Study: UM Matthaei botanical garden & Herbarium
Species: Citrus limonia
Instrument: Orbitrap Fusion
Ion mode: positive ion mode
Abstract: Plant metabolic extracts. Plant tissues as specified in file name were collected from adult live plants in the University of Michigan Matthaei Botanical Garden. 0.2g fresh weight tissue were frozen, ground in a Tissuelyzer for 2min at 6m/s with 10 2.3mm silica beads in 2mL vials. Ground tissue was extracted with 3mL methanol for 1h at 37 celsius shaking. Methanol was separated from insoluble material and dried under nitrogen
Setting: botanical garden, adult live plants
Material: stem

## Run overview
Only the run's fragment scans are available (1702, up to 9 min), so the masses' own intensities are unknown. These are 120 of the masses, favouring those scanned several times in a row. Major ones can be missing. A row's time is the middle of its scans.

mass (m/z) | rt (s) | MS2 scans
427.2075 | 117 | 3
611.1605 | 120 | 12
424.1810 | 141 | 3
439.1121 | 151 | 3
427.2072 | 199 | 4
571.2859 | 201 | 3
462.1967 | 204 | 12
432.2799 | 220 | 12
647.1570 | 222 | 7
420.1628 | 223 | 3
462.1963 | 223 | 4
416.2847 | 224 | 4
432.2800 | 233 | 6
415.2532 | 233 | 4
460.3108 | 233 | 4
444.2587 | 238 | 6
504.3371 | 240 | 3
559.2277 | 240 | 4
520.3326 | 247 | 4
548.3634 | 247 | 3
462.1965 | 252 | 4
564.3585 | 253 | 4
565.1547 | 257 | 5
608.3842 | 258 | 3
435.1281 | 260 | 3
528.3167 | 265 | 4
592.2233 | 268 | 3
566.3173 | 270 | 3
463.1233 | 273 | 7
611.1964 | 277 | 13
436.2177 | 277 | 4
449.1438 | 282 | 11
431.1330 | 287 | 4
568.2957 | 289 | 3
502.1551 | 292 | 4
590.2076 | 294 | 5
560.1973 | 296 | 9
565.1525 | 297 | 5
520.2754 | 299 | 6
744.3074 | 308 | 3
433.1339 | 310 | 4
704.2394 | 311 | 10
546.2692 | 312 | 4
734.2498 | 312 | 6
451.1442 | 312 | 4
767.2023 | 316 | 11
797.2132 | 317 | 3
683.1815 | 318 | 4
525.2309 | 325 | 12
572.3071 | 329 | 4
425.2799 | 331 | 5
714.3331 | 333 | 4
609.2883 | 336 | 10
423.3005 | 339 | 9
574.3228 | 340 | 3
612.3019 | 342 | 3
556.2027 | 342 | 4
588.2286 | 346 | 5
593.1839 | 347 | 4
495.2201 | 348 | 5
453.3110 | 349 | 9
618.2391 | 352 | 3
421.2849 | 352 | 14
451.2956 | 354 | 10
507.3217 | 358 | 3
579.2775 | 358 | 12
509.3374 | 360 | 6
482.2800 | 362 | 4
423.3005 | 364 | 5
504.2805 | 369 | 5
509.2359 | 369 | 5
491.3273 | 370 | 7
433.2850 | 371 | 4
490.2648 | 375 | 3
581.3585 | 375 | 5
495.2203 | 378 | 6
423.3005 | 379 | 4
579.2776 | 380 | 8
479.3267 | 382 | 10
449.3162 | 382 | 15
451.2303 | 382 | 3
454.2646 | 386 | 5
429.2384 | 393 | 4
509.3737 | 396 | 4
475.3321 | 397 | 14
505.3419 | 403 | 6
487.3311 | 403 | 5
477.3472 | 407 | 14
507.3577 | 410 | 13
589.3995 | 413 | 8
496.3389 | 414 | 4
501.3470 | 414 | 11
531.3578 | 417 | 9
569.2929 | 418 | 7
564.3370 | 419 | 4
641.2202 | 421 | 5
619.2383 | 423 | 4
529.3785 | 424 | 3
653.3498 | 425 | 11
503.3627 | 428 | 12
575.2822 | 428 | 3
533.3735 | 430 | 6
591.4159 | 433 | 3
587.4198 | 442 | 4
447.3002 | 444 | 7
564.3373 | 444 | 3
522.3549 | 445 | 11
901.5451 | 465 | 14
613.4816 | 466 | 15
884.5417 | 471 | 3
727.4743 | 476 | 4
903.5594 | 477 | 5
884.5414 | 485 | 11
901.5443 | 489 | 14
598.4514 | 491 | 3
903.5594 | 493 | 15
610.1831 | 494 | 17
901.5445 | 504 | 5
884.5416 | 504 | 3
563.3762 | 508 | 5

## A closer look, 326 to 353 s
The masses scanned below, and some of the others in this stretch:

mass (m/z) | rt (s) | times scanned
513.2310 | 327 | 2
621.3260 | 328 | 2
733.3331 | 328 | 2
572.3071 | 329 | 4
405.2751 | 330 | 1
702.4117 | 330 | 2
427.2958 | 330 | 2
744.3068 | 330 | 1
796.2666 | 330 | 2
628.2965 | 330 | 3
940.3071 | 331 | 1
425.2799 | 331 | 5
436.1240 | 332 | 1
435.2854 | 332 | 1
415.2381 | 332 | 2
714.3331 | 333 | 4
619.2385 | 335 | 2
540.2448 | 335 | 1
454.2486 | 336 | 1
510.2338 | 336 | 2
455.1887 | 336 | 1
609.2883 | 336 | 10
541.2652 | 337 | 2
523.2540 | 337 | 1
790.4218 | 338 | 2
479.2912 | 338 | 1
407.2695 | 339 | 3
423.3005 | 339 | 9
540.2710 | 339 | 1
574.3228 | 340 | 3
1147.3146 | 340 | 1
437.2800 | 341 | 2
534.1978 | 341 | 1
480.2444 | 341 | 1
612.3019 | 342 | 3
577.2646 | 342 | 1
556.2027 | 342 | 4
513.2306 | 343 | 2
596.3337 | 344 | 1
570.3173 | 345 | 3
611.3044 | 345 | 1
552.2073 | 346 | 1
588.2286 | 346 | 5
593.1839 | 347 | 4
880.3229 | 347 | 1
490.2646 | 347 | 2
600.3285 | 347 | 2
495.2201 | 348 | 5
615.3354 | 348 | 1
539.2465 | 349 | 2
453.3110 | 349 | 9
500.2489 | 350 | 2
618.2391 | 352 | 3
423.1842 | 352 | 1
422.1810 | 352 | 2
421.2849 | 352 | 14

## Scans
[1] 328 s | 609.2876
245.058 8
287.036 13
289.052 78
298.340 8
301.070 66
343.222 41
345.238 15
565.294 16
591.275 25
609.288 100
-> Ion formula probably C29H46NaO12+. This scan alone may not settle the call.

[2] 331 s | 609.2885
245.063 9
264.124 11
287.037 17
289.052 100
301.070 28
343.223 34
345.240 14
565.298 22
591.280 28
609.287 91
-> Ion C29H46NaO12+, likely [M+Na]+ of C29H46O12; structure open. Likely class: Prenol lipids.

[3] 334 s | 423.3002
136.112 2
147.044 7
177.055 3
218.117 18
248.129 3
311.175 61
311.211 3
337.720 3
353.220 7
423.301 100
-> Assigned product ions: 311.175 C19H23N2O2+, 218.117 C13H16NO2+. Ion formula probably C27H39N2O2+.

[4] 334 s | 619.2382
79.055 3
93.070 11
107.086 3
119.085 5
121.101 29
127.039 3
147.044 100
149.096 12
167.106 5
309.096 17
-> Fragments: 147.044 C9H7O2+, 121.101 C9H13+. The ion is C31H39O13+.

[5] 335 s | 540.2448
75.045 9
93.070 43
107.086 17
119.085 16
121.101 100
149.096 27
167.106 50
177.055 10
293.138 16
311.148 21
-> Assigned ions: 311.148 C16H23O6+, 167.106 C10H15O2+, 149.096 C10H13O+, 121.101 C9H13+, 107.086 C8H11+, 93.070 C7H9+. Ion C26H38NO11+, likely [M+NH4]+ of C26H34O11; structure open.

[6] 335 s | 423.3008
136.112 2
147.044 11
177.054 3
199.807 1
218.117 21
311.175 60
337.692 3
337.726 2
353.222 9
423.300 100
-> Peaks explained: 353.222 C22H29N2O2+, 218.117 C13H16NO2+, 147.044 C9H7O2+. Ion formula probably C27H39N2O2+.

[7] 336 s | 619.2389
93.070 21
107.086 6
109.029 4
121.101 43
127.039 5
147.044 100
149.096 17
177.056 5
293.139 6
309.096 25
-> Fragment formulas: 149.096 C10H13O+, 147.044 C9H7O2+, 121.101 C9H13+, 93.070 C7H9+. The ion is C31H39O13+.

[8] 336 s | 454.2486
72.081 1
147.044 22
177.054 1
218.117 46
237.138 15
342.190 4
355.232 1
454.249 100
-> Best formula C29H31N3O2 as [M+H]+; not identified further.

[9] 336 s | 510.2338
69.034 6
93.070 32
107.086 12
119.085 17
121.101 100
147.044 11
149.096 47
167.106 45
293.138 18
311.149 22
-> Fragments: 167.106 C10H15O2+, 149.096 C10H13O+, 121.101 C9H13+. Ion C25H36NO10+, likely [M+NH4]+ of C25H32O10; structure open.

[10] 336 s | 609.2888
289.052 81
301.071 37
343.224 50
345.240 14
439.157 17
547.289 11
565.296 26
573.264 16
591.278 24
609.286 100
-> Losses from the precursor: H2O to 591.278. Assigned ions: 591.278 C29H44NaO11+, 547.289 C28H44NaO9+, 439.157 C19H28NaO10+, 345.240 C20H34NaO3+, 343.224 C20H32NaO3+, 301.071 C16H13O6+. Ion C29H46NaO12+, likely [M+Na]+ of C29H46O12; structure open.

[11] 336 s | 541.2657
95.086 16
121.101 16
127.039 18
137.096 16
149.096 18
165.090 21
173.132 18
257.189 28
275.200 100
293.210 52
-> Fragments: 293.210 C18H29O3+, 275.200 C18H27O2+, 127.039 C6H7O3+. The ion is C27H41O11+.

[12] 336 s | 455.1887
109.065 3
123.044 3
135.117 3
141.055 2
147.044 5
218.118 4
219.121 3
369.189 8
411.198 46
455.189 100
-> Losses from the precursor: C3H2O3 to 369.189. Ion C20H32NaO10+, likely [M+Na]+ of C20H32O10; structure open. This scan alone may not settle the call.

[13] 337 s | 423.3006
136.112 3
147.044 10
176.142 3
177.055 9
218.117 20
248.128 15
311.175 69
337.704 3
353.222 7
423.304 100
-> Peaks explained: 353.222 C22H29N2O2+, 218.117 C13H16NO2+, 147.044 C9H7O2+, 136.112 C9H14N+. Ion formula probably C27H39N2O2+.

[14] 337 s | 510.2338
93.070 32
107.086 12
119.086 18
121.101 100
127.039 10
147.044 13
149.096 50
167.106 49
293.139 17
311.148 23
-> Assigned product ions: 149.096 C10H13O+, 121.101 C9H13+. Ion C25H36NO10+, likely [M+NH4]+ of C25H32O10; structure open.

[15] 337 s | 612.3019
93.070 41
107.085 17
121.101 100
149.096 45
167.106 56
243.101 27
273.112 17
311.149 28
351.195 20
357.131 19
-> The ion is C30H46NO12+. This scan alone may not settle the call.

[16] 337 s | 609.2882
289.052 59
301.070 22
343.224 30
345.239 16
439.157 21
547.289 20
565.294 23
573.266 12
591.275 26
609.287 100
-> Fragments: 343.224 C20H32NaO3+, 289.052 C9H14NaO9+. Ion C29H46NaO12+, likely [M+Na]+ of C29H46O12; structure open.

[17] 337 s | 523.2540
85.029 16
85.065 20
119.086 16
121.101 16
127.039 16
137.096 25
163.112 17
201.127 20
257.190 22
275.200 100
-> Ion formula probably C27H39O10+. This ion alone may not settle the call.

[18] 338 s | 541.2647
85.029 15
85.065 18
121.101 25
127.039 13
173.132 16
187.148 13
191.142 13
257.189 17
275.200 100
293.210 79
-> Fragments: 293.210 C18H29O3+, 275.200 C18H27O2+, 121.101 C9H13+. Ion C27H41O11+, likely [M+H]+ of C27H40O11; structure open.

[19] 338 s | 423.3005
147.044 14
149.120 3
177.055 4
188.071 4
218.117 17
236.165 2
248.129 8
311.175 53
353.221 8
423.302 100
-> Ion formula probably C27H39N2O2+.

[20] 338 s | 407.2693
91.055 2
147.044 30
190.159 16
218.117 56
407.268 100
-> Ion formula probably C26H35N2O2+. This ion alone may not settle the call.

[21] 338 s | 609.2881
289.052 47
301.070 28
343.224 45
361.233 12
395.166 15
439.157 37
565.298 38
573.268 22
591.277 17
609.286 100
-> Fragments: 343.224 C20H32NaO3+, 289.052 C9H14NaO9+. Ion C29H46NaO12+, likely [M+Na]+ of C29H46O12; structure open.

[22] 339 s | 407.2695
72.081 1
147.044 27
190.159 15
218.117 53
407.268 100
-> Ion formula probably C26H35N2O2+. This ion alone may not settle the call.

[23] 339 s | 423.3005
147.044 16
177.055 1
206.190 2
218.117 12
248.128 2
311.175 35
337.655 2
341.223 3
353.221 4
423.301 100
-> Fragments: 218.117 C13H16NO2+, 147.044 C9H7O2+. Ion formula probably C27H39N2O2+.

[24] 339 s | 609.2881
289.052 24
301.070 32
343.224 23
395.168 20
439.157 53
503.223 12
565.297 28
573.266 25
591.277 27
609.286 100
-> Peaks explained: 591.277 C29H44NaO11+, 439.157 C19H28NaO10+. Ion C29H46NaO12+, likely [M+Na]+ of C29H46O12; structure open.

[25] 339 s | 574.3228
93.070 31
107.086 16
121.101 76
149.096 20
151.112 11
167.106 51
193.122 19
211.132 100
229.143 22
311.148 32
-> Small ions: 151.112 C10H15O+, 121.101 C9H13+, 107.086 C8H11+, 93.070 C7H9+. No formula scored well. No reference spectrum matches. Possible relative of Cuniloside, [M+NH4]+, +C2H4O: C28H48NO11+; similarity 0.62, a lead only.

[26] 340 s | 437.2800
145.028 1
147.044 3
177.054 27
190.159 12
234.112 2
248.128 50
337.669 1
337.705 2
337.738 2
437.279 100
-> Ion formula probably C27H37N2O3+.

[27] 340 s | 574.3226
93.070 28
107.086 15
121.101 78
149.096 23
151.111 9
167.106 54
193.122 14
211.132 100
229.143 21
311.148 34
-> Ion formula probably C29H44N5O7+. This ion alone may not settle the call.

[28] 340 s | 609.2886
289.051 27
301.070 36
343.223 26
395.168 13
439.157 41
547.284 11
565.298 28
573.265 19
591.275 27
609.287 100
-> Assigned product ions: 565.298 C28H46NaO10+, 439.157 C19H28NaO10+, 395.168 C18H28NaO8+. Ion C29H46NaO12+, likely [M+Na]+ of C29H46O12; structure open.

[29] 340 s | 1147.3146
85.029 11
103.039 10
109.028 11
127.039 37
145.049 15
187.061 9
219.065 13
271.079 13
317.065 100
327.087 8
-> Small ions: 127.039 C6H7O3+, 109.028 C6H5O2+, 103.039 C4H7O3+, 85.029 C4H5O2+. No formula scored well. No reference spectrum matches.

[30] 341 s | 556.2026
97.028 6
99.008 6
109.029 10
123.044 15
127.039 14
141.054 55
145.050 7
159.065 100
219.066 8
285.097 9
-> Peaks explained: 159.065 C7H11O4+, 141.054 C7H9O3+, 127.039 C6H7O3+, 123.044 C7H7O2+. Ion C25H34NO13+, likely [M+NH4]+ of C25H30O13; structure open.

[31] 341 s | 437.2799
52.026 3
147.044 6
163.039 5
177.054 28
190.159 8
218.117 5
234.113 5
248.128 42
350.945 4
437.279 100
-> Fragment formulas: 248.128 C14H18NO3+, 177.054 C10H9O3+. Ion formula probably C27H37N2O3+.

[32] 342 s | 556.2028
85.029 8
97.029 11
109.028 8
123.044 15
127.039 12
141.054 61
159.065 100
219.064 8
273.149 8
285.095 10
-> Fragments: 159.065 C7H11O4+, 141.054 C7H9O3+, 123.044 C7H7O2+. Ion C25H34NO13+, likely [M+NH4]+ of C25H30O13; structure open.

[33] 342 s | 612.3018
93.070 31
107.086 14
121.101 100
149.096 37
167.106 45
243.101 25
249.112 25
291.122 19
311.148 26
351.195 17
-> Ion formula probably C30H46NO12+. This scan alone may not settle the call.

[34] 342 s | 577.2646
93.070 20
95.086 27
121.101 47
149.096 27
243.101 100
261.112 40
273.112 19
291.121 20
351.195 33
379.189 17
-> Fragments: 351.195 C23H27O3+, 261.112 C15H17O4+, 243.101 C15H15O3+, 149.096 C10H13O+, 121.101 C9H13+, 95.086 C7H11+. Ion formula probably C30H41O11+.

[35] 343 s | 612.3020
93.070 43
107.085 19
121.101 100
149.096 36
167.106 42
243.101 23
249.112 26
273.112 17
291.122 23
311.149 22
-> Ion formula probably C30H46NO12+. This scan alone may not settle the call.

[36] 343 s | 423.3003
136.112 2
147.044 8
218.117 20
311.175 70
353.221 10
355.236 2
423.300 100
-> Assigned ions: 218.117 C13H16NO2+, 147.044 C9H7O2+. Ion formula probably C27H39N2O2+.

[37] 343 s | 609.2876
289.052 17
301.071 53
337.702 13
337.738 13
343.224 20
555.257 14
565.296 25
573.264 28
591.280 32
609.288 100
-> Losses from the precursor: 3 H2O to 555.257. Assigned product ions: 591.280 C29H44NaO11+, 343.224 C20H32NaO3+, 301.071 C16H13O6+. The ion is C29H46NaO12+.

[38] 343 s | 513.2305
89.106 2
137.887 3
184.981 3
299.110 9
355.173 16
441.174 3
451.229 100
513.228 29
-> Ion formula probably C23H38NaO11+. This ion alone may not settle the call.

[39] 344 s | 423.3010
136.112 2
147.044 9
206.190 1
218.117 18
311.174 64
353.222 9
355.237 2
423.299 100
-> Assigned product ions: 353.222 C22H29N2O2+, 218.117 C13H16NO2+. Ion formula probably C27H39N2O2+.

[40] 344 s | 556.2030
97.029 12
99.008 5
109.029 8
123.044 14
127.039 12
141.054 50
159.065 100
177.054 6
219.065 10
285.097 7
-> Peaks explained: 159.065 C7H11O4+, 141.054 C7H9O3+, 123.044 C7H7O2+. Ion C25H34NO13+, likely [M+NH4]+ of C25H30O13; structure open.

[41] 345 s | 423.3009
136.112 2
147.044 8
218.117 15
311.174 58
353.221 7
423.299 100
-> Assigned ions: 218.117 C13H16NO2+, 147.044 C9H7O2+. Ion formula probably C27H39N2O2+.

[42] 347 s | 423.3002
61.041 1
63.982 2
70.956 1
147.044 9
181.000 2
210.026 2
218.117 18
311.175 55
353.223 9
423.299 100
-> Fragment formulas: 311.175 C19H23N2O2+, 218.117 C13H16NO2+, 147.044 C9H7O2+. Ion formula probably C27H39N2O2+.

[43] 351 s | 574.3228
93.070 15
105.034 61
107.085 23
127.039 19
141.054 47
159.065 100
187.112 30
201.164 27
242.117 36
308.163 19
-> Ion C28H48NO11+, likely [M+NH4]+ of C28H44O11; structure open. This ion alone may not settle the call.

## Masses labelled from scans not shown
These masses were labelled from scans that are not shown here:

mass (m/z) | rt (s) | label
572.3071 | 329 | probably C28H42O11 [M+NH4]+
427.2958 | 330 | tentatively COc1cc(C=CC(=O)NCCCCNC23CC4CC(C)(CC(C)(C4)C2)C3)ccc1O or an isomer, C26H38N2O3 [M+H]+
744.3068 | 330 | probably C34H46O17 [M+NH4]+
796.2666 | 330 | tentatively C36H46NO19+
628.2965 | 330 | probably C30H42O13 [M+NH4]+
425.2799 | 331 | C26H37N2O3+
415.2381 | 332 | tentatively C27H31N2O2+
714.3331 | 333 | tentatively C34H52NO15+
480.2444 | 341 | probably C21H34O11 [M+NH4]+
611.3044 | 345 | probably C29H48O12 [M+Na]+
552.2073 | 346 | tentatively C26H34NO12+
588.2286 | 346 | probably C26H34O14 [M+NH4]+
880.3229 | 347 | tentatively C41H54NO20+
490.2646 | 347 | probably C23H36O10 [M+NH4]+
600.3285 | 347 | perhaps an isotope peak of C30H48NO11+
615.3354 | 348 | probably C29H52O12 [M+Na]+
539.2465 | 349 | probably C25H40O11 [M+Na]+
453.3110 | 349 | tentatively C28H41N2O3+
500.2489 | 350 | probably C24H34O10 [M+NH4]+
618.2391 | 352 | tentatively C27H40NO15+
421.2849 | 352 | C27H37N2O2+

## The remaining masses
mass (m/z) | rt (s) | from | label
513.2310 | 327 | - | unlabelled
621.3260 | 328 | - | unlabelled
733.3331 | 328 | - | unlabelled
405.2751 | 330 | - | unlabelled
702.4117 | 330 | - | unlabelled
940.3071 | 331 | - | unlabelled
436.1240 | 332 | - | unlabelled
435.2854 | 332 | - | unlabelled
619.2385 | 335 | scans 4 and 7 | C31H39O13+
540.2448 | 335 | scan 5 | probably C26H34O11 [M+NH4]+
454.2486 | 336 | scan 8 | probably C29H31N3O2 [M+H]+
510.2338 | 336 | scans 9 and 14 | probably C25H32O10 [M+NH4]+
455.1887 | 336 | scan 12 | probably C20H32O10 [M+Na]+
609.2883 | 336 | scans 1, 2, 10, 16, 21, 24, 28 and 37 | probably C29H46O12 [M+Na]+
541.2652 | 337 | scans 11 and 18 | probably C27H40O11 [M+H]+
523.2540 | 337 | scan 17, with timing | probably [M+H-H2O]+ of the molecule that gives 541.2652 (C27H40O11)
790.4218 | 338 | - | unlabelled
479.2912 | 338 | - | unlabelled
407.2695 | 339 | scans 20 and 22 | tentatively C26H35N2O2+
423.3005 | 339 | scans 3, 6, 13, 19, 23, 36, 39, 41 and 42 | tentatively C27H39N2O2+
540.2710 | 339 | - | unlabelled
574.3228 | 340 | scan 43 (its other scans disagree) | probably C28H44O11 [M+NH4]+
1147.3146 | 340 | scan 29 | unlabelled
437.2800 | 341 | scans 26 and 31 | tentatively C27H37N2O3+
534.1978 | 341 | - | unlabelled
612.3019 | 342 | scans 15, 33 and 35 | probably C30H46NO12+
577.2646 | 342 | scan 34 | tentatively C30H41O11+
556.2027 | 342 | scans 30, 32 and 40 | probably C25H30O13 [M+NH4]+
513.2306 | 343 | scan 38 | tentatively C23H38NaO11+
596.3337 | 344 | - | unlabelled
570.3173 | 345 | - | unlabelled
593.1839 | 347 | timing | probably [M+Na]+ of the molecule that gives 588.2286 (C26H34O14)
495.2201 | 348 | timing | probably [M+Na]+ of the molecule that gives 490.2646 (C23H36O10)
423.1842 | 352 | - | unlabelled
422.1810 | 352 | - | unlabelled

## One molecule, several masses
- At 337 s, 2 masses probably come from one molecule, C27H40O11: 541.2652 [M+H]+ and 523.2540 [M+H-H2O]+.
- At 346 s, 2 masses probably come from one molecule, C26H34O14: 588.2286 [M+NH4]+ and 593.1839 [M+Na]+.
- At 347 s, 2 masses probably come from one molecule, C23H36O10: 490.2646 [M+NH4]+ and 495.2201 [M+Na]+.